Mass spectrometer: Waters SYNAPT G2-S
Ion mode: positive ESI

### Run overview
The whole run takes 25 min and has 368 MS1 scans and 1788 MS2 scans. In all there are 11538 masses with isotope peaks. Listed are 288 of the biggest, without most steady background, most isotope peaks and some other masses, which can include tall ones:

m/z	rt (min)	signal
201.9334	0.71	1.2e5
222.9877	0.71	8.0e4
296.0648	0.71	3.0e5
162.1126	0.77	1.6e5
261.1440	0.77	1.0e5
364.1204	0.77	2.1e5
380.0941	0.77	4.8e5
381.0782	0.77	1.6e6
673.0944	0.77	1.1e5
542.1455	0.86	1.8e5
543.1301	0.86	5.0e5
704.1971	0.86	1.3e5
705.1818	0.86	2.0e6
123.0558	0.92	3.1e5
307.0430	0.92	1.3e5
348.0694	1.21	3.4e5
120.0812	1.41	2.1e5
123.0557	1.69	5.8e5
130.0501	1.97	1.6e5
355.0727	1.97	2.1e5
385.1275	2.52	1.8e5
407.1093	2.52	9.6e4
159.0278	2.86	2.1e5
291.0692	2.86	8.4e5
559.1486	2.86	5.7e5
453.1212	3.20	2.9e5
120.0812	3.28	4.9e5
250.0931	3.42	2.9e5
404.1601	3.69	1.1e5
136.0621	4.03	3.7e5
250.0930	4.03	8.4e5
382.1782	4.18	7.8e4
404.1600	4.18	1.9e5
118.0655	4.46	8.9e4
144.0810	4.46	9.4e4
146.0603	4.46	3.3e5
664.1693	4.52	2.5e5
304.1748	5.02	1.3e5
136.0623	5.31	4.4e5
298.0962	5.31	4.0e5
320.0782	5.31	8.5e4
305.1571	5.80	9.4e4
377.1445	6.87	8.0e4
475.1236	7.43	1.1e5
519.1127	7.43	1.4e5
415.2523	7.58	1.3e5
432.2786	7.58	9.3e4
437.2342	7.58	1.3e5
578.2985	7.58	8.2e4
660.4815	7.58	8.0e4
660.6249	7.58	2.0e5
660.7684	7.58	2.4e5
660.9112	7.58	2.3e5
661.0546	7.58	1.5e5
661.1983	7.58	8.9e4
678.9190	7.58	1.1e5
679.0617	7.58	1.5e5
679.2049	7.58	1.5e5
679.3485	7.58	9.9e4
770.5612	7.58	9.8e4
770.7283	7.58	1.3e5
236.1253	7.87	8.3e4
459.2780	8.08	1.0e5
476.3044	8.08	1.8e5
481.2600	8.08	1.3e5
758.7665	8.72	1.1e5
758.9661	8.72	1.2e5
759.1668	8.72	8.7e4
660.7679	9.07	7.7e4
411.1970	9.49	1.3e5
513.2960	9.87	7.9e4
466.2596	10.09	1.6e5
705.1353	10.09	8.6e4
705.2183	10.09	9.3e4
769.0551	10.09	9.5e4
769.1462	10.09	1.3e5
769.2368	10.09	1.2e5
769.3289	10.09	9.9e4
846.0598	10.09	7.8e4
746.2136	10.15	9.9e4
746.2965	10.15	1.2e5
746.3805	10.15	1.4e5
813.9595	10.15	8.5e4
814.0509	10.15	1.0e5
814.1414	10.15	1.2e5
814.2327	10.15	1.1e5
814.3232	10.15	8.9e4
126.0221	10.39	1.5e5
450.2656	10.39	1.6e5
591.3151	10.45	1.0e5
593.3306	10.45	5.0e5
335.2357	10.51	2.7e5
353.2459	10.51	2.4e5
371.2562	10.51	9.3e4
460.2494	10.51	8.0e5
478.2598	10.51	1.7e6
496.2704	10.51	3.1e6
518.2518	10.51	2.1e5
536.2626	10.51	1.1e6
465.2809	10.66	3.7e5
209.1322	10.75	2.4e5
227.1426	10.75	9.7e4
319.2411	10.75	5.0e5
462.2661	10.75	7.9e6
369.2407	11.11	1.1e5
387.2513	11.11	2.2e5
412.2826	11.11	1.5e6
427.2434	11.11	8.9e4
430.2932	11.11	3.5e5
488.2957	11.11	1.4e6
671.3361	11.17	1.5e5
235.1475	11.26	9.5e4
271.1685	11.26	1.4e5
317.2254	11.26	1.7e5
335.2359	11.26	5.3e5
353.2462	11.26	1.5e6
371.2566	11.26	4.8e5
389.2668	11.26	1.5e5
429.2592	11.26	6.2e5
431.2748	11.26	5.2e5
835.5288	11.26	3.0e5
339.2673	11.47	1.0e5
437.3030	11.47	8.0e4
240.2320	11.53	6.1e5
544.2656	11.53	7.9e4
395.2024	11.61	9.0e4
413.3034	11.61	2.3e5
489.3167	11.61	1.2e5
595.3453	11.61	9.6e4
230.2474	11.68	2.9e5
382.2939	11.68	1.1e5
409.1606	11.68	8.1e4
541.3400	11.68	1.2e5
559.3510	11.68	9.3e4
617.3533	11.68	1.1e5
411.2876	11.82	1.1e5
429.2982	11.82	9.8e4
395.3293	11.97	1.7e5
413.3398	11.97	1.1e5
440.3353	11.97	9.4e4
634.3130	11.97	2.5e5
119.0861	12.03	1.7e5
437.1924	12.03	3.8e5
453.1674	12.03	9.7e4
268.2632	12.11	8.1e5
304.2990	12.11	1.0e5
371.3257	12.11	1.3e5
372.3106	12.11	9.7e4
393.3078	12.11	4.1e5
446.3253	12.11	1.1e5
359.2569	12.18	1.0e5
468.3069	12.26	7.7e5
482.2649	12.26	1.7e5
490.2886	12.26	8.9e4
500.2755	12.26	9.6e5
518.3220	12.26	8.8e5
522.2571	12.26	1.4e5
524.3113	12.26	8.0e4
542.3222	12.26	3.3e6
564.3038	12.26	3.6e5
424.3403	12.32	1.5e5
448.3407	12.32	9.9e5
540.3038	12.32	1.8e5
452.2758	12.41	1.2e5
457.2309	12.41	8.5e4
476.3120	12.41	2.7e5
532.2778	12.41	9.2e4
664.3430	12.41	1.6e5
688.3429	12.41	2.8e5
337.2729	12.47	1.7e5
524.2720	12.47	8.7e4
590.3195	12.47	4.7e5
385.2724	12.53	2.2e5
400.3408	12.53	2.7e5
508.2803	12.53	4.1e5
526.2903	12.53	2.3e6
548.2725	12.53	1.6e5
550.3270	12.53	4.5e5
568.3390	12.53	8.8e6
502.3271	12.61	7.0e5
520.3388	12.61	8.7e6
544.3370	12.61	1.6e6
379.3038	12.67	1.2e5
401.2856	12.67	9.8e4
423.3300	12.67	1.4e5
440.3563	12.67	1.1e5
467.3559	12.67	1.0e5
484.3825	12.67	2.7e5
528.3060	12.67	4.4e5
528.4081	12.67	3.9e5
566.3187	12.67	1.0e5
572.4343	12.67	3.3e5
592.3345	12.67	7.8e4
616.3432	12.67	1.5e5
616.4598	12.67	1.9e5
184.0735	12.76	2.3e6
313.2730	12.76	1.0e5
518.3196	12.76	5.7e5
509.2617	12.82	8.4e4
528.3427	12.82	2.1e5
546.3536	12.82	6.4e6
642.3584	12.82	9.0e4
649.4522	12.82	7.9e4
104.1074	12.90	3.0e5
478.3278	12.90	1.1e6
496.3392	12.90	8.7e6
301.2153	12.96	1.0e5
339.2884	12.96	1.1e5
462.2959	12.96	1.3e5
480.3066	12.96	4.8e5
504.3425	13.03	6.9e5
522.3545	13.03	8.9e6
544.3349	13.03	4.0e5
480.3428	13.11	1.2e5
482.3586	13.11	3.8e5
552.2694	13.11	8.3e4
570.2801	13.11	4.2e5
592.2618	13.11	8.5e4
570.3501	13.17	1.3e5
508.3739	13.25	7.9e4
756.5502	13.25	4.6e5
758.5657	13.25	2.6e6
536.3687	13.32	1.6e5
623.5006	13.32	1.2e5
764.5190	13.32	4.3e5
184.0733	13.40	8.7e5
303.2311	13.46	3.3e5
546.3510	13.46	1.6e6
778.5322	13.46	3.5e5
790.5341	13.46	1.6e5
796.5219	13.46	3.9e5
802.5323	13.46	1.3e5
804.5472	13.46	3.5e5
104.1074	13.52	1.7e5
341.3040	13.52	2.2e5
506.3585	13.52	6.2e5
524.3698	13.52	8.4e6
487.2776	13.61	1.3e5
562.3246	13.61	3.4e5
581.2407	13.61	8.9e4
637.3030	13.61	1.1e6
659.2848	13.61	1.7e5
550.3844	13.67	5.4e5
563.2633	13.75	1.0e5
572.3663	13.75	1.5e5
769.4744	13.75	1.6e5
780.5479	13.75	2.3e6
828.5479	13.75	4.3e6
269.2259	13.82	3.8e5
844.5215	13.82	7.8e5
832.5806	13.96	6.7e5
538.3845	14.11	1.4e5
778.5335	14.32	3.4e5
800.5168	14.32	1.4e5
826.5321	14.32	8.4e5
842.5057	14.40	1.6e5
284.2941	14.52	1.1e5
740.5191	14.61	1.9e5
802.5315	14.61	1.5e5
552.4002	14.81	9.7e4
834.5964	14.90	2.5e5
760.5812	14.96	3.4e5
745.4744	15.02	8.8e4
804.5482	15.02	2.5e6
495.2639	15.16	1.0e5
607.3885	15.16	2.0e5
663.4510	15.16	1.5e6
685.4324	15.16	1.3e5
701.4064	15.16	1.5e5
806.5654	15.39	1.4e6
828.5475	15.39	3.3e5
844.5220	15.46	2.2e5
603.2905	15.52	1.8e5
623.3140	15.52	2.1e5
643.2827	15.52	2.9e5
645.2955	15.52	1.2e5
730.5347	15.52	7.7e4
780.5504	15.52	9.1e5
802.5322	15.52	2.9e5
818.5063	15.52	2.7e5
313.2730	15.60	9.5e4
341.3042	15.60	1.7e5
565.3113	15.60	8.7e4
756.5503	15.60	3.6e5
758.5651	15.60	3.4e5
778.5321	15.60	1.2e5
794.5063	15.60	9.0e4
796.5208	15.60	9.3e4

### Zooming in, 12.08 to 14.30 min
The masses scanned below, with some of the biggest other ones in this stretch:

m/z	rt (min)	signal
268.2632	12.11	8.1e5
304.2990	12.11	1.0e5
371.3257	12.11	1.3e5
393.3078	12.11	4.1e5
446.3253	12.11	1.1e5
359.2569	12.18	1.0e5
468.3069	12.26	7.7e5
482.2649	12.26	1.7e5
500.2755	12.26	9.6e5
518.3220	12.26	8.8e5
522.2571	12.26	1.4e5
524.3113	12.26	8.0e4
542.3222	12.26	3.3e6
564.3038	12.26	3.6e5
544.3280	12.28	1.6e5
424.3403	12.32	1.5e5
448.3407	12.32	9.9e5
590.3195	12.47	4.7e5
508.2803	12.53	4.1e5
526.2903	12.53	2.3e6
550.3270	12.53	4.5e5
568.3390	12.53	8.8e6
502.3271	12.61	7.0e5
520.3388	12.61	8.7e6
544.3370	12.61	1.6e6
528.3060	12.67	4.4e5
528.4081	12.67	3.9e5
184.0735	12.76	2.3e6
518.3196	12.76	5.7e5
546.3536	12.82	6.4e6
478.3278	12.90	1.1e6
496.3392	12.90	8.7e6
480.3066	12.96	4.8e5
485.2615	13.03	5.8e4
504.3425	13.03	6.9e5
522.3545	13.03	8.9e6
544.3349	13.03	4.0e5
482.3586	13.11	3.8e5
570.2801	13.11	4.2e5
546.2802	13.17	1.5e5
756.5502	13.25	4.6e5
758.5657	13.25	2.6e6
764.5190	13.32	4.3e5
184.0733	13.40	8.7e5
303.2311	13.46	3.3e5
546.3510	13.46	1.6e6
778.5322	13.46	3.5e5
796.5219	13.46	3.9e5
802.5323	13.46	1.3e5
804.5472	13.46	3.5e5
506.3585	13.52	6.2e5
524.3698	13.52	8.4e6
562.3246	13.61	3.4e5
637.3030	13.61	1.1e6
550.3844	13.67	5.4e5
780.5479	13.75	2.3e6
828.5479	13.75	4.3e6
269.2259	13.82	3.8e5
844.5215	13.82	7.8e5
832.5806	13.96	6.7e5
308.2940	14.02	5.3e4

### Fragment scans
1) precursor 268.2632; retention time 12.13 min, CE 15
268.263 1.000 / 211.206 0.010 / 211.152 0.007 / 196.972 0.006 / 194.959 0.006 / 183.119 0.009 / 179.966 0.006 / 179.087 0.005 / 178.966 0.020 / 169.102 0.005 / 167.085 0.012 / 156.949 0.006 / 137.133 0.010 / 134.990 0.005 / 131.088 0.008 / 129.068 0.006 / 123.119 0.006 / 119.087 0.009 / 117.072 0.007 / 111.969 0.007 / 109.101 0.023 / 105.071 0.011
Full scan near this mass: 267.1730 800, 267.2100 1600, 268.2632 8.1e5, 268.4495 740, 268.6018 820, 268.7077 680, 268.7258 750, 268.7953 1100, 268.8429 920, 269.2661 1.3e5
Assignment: Ion formula C17H34NO+; adduct and structure open. A better scan would help confirm this.

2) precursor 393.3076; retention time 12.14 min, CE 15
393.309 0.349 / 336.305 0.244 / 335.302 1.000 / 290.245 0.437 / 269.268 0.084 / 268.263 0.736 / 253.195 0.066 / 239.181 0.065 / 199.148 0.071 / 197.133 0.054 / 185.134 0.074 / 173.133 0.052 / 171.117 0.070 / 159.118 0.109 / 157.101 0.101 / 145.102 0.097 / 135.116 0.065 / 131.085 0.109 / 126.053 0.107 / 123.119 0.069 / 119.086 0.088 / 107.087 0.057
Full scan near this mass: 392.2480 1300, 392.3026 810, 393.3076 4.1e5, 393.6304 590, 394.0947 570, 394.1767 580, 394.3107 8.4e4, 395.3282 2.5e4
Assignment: Best ion formula, uncertain: C21H42N2NaO3+. A better scan would help confirm this. (p = 0.77).
Fragment ions:
- 119.086 C9H11+
- 126.053 C4H9NNaO2+
- 131.085 C10H11+
- 135.116 C10H15+
- 145.102 C11H13+
- 157.101 C12H13+
- 159.118 C12H15+
- 171.117 C13H15+
- 173.133 C13H17+
- 185.134 C14H17+
- 197.133 C15H17+
- 199.148 C15H19+
- 268.263 C17H34NO+ loss of C4H8NNaO2
- 290.245 C17H33NNaO+ loss of C4H9NO2
- 393.309 C21H42N2NaO3+ precursor

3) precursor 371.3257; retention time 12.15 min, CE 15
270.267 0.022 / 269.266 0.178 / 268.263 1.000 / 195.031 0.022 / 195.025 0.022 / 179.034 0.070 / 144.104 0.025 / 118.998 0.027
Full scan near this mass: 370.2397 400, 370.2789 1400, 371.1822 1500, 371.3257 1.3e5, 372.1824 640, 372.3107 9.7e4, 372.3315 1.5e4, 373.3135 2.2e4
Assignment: Best ion formula, uncertain: C21H43N2O3+. This ion alone may not settle the call. (p = 0.77).
Fragment ions:
- 268.263 C17H34NO+ loss of C4H9NO2

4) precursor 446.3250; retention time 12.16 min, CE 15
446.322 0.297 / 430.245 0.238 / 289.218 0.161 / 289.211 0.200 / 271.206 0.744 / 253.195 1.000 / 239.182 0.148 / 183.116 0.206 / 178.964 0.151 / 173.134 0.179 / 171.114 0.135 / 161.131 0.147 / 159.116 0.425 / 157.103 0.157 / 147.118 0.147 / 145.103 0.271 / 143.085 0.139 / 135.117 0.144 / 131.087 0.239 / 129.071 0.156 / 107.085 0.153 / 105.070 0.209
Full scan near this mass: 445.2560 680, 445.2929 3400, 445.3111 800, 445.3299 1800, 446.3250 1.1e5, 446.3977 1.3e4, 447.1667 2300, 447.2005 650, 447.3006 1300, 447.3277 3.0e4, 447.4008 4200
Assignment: Best ion formula, uncertain: C27H44NO4+. A better scan would help confirm this.

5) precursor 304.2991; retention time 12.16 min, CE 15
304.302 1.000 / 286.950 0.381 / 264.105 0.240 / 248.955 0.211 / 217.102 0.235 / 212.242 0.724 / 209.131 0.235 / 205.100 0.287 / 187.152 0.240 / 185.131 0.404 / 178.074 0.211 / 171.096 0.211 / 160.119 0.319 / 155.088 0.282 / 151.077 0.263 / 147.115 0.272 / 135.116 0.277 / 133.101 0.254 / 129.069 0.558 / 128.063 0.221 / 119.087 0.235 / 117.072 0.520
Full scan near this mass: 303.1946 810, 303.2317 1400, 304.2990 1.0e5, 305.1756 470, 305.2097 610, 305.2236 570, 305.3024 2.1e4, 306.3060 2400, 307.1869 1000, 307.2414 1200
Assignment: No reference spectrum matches. Formula: undetermined. Low-mass fragments fit 133.101 C10H13+.

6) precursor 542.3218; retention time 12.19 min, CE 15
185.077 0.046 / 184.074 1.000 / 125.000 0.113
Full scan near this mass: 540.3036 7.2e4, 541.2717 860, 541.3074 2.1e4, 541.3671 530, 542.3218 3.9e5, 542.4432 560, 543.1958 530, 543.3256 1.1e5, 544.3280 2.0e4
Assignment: Probably LPC 20:5, C28H48NO7P, as [M+H]+. (p = 0.84).
Fragment ions:
- 125.000 C2H6O4P+
- 184.074 C5H15NO4P+

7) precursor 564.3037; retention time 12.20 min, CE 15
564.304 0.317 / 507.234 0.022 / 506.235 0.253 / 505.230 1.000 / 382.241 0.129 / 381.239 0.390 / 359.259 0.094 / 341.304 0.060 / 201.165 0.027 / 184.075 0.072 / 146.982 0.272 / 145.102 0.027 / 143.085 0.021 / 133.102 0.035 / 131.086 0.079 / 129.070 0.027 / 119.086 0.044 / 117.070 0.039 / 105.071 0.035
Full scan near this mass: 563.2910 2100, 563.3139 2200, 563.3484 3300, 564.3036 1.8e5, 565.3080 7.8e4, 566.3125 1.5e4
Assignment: Comes out with scan 6, and the two masses fit one molecule, C28H48NO7P, as [M+H]+ there and [M+Na]+ here. That would make the ion C28H48NNaO7P+.

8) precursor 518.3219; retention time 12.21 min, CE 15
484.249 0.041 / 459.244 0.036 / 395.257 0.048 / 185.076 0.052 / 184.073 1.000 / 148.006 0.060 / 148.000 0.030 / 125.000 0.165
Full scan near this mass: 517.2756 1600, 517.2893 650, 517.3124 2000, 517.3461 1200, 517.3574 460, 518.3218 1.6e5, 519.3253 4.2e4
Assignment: Probably LPC 18:3, C26H48NO7P, as [M+H]+. (p = 0.83).
Fragment ions:
- 125.000 C2H6O4P+
- 184.073 C5H15NO4P+
- 395.257 C19H40O6P+ loss of C7H9NO

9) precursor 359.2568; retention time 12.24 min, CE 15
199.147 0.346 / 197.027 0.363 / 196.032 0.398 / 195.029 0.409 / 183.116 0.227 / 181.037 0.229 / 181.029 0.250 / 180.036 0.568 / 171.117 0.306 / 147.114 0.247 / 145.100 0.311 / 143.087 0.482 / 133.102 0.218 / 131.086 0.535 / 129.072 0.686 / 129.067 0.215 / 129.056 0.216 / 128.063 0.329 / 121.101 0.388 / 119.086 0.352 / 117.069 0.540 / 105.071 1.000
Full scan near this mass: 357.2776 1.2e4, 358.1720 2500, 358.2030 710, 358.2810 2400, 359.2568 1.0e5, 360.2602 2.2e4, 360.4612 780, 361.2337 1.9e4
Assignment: Ion formula C23H35O3+; adduct and structure open. A better scan would help confirm this.

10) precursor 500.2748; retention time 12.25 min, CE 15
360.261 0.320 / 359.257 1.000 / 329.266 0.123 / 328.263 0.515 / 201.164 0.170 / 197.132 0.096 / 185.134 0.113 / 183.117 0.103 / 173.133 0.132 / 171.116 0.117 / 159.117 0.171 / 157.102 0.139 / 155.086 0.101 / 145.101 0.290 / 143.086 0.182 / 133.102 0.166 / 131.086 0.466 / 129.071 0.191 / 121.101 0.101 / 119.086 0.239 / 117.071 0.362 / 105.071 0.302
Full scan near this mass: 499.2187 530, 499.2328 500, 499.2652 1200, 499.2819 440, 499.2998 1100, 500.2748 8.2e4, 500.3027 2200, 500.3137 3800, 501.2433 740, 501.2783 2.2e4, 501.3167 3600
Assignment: Lipid: LPE 20:5 (C25H42NO7P, [M+H]+).
Fragment ions:
- 105.071 C8H9+
- 117.071 C9H9+
- 119.086 C9H11+
- 121.101 C9H13+
- 129.071 C10H9+
- 131.086 C10H11+
- 133.102 C10H13+
- 143.086 C11H11+
- 145.101 C11H13+
- 155.086 C12H11+
- 157.102 C12H13+
- 159.117 C12H15+
- 171.116 C13H15+
- 173.133 C13H17+
- 183.117 C14H15+
- 185.134 C14H17+
- 197.132 C15H17+
- 201.164 C15H21+
- 328.263 C22H34NO+ loss of C3H9O6P

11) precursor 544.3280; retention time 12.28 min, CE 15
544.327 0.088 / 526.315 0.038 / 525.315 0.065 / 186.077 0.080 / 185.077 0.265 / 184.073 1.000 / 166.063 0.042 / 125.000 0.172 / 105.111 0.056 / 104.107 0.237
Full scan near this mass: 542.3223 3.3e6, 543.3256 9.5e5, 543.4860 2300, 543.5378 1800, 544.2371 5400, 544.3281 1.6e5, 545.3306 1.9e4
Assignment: Best ion formula, uncertain: C28H49NO7P+. The selected precursor is its M+2 isotope peak. (p = 0.63)

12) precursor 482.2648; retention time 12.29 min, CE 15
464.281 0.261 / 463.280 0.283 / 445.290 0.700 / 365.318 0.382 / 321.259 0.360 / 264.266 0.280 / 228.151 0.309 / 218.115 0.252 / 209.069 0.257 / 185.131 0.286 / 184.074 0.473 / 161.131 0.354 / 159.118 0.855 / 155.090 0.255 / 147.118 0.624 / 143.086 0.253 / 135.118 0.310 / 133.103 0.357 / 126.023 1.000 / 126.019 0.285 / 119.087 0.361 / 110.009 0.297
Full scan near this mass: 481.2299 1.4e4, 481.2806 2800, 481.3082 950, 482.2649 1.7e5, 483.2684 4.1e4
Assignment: Best ion formula, uncertain: C25H41NO6P+. This ion alone may not settle the call.

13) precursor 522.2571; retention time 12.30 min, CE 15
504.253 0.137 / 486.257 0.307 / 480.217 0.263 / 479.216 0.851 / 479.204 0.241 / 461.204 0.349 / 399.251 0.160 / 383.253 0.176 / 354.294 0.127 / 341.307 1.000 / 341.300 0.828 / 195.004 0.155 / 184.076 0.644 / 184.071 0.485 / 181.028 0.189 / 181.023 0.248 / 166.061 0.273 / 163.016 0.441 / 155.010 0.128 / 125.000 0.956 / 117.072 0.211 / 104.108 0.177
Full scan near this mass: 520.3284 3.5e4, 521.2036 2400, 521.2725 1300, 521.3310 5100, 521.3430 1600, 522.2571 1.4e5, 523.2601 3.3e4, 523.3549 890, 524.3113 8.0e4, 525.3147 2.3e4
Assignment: Appears at about the same time as scan 10, and together they fit one molecule, C25H42NO7P, as [M+H]+ there and [M+Na]+ here. Probably LPE 20:5, C25H42NO7P, as [M+Na]+. This ion alone may not settle the call. (p = 0.72).
Fragment ions:
- 104.108 C5H14NO+
- 184.076 C12H10NO+
- 195.004 C3H9NaO6P+
- 341.307 C21H41O3+ loss of C4HNNaO4P
- 479.204 C22H35NNaO7P+•
- 479.216 C23H37NaO7P+ loss of C2H5N

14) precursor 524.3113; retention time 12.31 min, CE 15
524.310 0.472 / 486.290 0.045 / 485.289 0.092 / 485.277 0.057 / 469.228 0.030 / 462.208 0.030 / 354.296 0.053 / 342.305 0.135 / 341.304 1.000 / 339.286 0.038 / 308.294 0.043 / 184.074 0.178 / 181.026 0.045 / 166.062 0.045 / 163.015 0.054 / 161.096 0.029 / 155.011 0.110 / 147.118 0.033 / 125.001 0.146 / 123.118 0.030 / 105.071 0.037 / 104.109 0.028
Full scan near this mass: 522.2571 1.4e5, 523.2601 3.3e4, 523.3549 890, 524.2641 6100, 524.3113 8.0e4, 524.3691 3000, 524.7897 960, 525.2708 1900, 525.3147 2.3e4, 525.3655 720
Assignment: Best ion formula, uncertain: C28H47NO6P+. This ion alone may not settle the call.

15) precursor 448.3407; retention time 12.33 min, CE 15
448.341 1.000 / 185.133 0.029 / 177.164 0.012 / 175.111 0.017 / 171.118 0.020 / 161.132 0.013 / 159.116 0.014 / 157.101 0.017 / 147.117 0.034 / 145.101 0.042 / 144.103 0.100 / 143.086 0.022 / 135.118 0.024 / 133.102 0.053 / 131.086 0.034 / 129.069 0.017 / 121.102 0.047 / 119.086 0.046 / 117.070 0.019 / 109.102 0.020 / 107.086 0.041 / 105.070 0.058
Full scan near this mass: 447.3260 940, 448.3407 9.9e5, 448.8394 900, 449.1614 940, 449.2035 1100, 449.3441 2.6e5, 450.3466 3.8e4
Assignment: Ion formula C27H46NO4+; adduct and structure open. (p = 1.00).
Fragment ions:
- 105.070 C8H9+
- 107.086 C8H11+
- 109.102 C8H13+
- 117.070 C9H9+
- 119.086 C9H11+
- 121.102 C9H13+
- 129.069 C10H9+
- 131.086 C10H11+
- 133.102 C10H13+
- 135.118 C10H15+
- 143.086 C11H11+
- 144.103 C7H14NO2+
- 145.101 C11H13+
- 147.117 C11H15+
- 157.101 C12H13+
- 161.132 C12H17+
- 171.118 C13H15+
- 175.111 C12H15O+
- 177.164 C13H21+
- 185.133 C14H17+
- 448.341 C27H46NO4+ precursor

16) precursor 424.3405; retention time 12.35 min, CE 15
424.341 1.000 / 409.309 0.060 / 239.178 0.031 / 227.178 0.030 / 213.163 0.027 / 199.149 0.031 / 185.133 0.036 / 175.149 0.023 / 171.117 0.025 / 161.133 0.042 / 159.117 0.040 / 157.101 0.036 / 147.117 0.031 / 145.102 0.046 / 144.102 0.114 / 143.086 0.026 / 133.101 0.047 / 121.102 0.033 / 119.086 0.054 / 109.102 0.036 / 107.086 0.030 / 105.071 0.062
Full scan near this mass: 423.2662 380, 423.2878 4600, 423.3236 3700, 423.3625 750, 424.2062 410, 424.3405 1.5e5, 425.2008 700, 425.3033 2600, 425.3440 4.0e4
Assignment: Ion formula C25H46NO4+; adduct and structure open. A better scan would help confirm this. (p = 0.98).
Fragment ions:
- 105.071 C8H9+
- 107.086 C8H11+
- 109.102 C8H13+
- 119.086 C9H11+
- 121.102 C9H13+
- 133.101 C10H13+
- 143.086 C11H11+
- 144.102 C7H14NO2+
- 145.102 C11H13+
- 147.117 C11H15+
- 157.101 C12H13+
- 159.117 C12H15+
- 161.133 C12H17+
- 171.117 C13H15+
- 175.149 C13H19+
- 185.133 C14H17+
- 199.149 C15H19+
- 213.163 C16H21+
- 424.341 C25H46NO4+ precursor

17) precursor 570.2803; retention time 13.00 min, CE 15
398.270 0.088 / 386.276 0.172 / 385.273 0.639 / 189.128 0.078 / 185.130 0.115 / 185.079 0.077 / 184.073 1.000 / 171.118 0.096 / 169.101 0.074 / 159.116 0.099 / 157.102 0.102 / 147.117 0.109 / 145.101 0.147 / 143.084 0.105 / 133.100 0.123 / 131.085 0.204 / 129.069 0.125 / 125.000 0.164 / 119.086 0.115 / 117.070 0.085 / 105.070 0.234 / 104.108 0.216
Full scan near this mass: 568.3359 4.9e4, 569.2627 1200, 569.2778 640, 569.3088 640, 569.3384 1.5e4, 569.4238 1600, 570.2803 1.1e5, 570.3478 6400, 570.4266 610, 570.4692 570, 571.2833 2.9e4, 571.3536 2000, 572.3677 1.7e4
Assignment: Ion C28H45NO9P+, likely [M+H]+ of C28H44NO9P; structure open. (p = 0.91).
Fragment ions:
- 104.108 C5H14NO+
- 105.070 C8H9+
- 117.070 C9H9+
- 119.086 C9H11+
- 125.000 C2H6O4P+
- 129.069 C10H9+
- 131.085 C10H11+
- 145.101 C11H13+
- 147.117 C11H15+
- 157.102 C12H13+
- 169.101 C13H13+
- 171.118 C13H15+
- 184.073 C5H15NO4P+
- 189.128 C13H17O+
- 398.270 C25H36NO3+ loss of C3H9O6P

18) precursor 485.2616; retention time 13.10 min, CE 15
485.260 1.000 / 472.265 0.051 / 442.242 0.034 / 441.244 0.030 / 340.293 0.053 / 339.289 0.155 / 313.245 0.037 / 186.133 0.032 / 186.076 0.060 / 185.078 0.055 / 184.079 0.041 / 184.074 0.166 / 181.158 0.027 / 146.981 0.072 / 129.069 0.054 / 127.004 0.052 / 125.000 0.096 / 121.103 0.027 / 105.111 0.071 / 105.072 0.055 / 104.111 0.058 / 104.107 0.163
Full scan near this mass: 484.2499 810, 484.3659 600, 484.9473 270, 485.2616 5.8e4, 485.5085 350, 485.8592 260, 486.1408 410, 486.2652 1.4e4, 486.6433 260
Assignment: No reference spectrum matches. Formula: undetermined. Low-mass fragments fit 104.107 C5H14NO+. Commonly read as 104.107 (choline), though other structures fit.

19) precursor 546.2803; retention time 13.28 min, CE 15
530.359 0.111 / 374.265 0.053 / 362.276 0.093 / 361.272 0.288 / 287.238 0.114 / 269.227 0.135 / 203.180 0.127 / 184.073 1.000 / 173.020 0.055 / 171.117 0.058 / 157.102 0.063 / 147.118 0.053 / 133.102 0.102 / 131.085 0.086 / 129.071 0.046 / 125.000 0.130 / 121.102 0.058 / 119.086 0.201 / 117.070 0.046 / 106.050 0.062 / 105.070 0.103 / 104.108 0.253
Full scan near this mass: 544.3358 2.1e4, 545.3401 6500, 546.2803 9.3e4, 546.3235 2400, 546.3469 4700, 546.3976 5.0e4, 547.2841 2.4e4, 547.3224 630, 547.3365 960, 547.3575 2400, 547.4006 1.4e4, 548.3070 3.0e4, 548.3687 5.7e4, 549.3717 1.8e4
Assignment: Ion C26H45NO9P+, likely [M+H]+ of C26H44NO9P; structure open. (p = 0.94).
Fragment ions:
- 104.108 C5H14NO+
- 105.070 C8H9+
- 106.050 C3H8NO3+
- 117.070 C9H9+
- 119.086 C9H11+
- 121.102 C9H13+
- 125.000 C2H6O4P+
- 129.071 C10H9+
- 131.085 C10H11+
- 133.102 C10H13+
- 157.102 C12H13+
- 171.117 C13H15+
- 173.020 C3H10O6P+
- 184.073 C5H15NO4P+
- 203.180 C15H23+
- 269.227 C20H29+
- 287.238 C20H31O+

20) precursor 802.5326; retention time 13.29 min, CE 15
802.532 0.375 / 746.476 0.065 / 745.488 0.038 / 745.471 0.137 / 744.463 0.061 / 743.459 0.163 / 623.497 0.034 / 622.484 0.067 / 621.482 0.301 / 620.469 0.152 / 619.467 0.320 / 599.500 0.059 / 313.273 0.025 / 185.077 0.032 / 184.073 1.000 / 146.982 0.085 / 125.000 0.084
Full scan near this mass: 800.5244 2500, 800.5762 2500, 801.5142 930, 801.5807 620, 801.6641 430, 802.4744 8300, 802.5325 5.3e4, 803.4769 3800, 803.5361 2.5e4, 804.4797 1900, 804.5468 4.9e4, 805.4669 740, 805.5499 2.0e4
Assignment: Ion formula C44H78NNaO8P+; adduct and structure open. (p = 0.94).
Fragment ions:
- 146.982 C2H5NaO4P+
- 599.500 C37H68NaO4+
- 802.532 C44H78NNaO8P+ precursor

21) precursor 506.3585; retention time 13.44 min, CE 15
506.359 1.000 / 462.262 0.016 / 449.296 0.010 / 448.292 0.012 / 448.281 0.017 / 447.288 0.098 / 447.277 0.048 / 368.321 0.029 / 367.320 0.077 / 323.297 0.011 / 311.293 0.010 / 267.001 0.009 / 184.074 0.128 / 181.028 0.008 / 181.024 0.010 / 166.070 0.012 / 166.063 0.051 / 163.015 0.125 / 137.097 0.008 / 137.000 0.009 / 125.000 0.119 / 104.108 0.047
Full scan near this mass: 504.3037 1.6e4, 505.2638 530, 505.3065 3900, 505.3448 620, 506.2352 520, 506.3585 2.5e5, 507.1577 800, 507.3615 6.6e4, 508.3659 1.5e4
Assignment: Ion C26H53NO6P+, likely [M+H]+ of C26H52NO6P; structure open. (p = 0.79).
Fragment ions:
- 104.108 C5H14NO+
- 125.000 C2H6O4P+
- 137.000 C3H6O4P+
- 137.097 C9H13O+
- 163.015 C5H8O4P+
- 166.063 C5H13NO3P+
- 184.074 C5H15NO4P+
- 447.288 C23H44O6P+ loss of C3H9N
- 506.359 C26H53NO6P+ precursor

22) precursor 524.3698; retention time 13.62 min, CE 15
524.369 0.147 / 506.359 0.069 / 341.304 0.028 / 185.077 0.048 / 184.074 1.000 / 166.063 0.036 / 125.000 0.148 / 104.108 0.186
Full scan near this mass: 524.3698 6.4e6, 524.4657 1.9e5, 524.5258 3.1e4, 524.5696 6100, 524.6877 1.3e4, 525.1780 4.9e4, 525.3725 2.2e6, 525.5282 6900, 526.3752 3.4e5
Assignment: Level 3: LPC 18:0 | C26H54NO7P | [M+H]+. The spectrum gives chain length, not branching or attachment site.
Fragment ions:
- 104.108 C5H14NO+
- 125.000 C2H6O4P+
- 184.074 C5H15NO4P+
- 524.369 C26H55NO7P+ precursor

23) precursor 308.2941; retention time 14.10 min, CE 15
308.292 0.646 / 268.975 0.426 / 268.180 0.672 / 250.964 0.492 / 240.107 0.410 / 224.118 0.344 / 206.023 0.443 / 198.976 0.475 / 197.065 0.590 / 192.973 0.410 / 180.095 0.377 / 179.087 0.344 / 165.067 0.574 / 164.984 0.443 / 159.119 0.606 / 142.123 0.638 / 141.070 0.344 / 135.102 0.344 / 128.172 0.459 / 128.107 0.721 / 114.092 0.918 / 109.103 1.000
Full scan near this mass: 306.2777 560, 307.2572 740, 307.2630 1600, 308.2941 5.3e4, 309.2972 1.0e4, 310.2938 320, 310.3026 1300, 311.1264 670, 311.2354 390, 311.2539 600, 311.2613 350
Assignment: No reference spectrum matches. Formula: undetermined. Low-mass fragments fit 142.123 C8H16NO+, 128.107 C7H14NO+, 114.092 C6H12NO+.

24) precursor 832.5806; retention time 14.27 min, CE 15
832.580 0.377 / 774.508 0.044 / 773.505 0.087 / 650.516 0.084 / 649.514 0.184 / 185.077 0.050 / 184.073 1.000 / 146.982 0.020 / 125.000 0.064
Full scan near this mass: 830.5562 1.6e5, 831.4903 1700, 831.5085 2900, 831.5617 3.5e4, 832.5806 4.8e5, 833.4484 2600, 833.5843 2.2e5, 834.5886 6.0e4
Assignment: Best ion formula, uncertain: C46H84NNaO8P+. (p = 0.61). Class: Glycerophospholipids.
Fragment ions:
- 774.508 C42H74NNaO8P+ loss of C4H10
- 832.580 C46H84NNaO8P+ precursor

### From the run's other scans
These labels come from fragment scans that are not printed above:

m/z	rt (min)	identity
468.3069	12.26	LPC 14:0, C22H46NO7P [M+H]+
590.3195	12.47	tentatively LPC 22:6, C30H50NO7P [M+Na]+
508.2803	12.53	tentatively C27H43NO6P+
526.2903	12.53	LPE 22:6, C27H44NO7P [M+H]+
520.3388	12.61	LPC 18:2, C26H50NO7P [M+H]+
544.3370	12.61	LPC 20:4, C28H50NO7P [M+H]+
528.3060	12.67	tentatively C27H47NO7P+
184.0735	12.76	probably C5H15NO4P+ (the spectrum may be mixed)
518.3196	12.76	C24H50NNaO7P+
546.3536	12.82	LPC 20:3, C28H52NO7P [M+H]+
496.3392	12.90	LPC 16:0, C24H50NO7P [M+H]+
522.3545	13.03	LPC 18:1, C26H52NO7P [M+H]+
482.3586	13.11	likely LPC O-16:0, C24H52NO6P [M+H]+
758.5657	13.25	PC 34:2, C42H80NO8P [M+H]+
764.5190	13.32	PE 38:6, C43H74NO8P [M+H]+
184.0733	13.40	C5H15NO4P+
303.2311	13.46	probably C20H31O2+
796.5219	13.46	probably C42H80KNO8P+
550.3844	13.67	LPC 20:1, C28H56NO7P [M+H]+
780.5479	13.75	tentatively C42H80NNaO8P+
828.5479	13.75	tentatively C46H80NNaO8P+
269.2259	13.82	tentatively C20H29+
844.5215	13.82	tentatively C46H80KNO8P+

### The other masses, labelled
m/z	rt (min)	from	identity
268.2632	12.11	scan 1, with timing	C17H34NO+, probably an in-source fragment of the molecule that gives 393.3078 (tentatively C21H42N2NaO3+)
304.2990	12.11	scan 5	unassigned
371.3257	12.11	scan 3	tentatively C21H43N2O3+
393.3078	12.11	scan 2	tentatively C21H42N2NaO3+
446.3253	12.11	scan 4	tentatively C27H44NO4+
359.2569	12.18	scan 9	probably C23H35O3+
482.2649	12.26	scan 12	tentatively C25H41NO6P+
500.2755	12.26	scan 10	LPE 20:5, C25H42NO7P [M+H]+
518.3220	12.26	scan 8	likely LPC 18:3, C26H48NO7P [M+H]+
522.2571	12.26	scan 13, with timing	probably [M+Na]+ of the molecule that gives 500.2755 (LPE 20:5)
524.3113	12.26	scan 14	tentatively C28H47NO6P+
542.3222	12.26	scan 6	likely LPC 20:5, C28H48NO7P [M+H]+
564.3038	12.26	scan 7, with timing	probably [M+Na]+ of the molecule that gives 542.3222 (likely LPC 20:5)
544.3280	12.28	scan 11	perhaps an isotope peak of C28H49NO7P+
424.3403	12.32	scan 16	probably C25H46NO4+
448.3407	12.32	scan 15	C27H46NO4+
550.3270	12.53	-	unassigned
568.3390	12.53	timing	probably [M+H]+ of the molecule that gives 590.3195 (tentatively LPC 22:6)
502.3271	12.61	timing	probably [M+H-H2O]+ of the molecule that gives 520.3388 (LPC 18:2)
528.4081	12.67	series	probably a PEG-type polymer or detergent, one of a series 44.026 Da apart in neutral mass
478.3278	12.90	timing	probably [M+H-H2O]+ of the molecule that gives 496.3392 (LPC 16:0)
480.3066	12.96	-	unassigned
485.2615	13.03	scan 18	unassigned
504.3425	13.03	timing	probably [M+H-H2O]+ of the molecule that gives 522.3545 (LPC 18:1)
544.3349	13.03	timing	probably [M+Na]+ of the molecule that gives 522.3545 (LPC 18:1)
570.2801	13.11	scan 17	probably C28H44NO9P [M+H]+
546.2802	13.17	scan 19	probably C26H44NO9P [M+H]+
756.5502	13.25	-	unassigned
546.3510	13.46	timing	probably [M+Na]+ of the molecule that gives 524.3698 (LPC 18:0)
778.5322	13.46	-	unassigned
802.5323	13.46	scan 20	C44H78NNaO8P+
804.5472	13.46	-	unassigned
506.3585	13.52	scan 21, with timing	probably [M+H-H2O]+ of the molecule that gives 524.3698 (LPC 18:0)
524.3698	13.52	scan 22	LPC 18:0, C26H54NO7P [M+H]+
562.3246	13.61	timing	probably [M+K]+ of the molecule that gives 524.3698 (LPC 18:0)
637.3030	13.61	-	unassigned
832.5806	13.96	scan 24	tentatively C46H84NNaO8P+
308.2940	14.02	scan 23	unassigned

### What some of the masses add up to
- At 12.26 min, 2 masses probably come from one molecule, likely LPC 20:5 (C28H48NO7P): 542.3222 [M+H]+ and 564.3038 [M+Na]+.
- At 12.26 min, 2 masses probably come from one molecule, LPE 20:5 (C25H42NO7P): 500.2755 [M+H]+ and 522.2571 [M+Na]+.
- At 12.47 min, 2 masses probably come from one molecule, tentatively LPC 22:6 (C30H50NO7P): 590.3195 [M+Na]+ and 568.3390 [M+H]+.
- At 12.61 min, 2 masses probably come from one molecule, LPC 18:2 (C26H50NO7P): 520.3388 [M+H]+ and 502.3271 [M+H-H2O]+.
- At 12.90 min, 2 masses probably come from one molecule, LPC 16:0 (C24H50NO7P): 496.3392 [M+H]+ and 478.3278 [M+H-H2O]+.
- At 13.03 min, 3 masses probably come from one molecule, LPC 18:1 (C26H52NO7P): 522.3545 [M+H]+, 544.3349 [M+Na]+ and 504.3425 [M+H-H2O]+.
- At 13.52 min, 4 masses probably come from one molecule, LPC 18:0 (C26H54NO7P): 524.3698 [M+H]+, 546.3510 [M+Na]+, 562.3246 [M+K]+ and 506.3585 [M+H-H2O]+.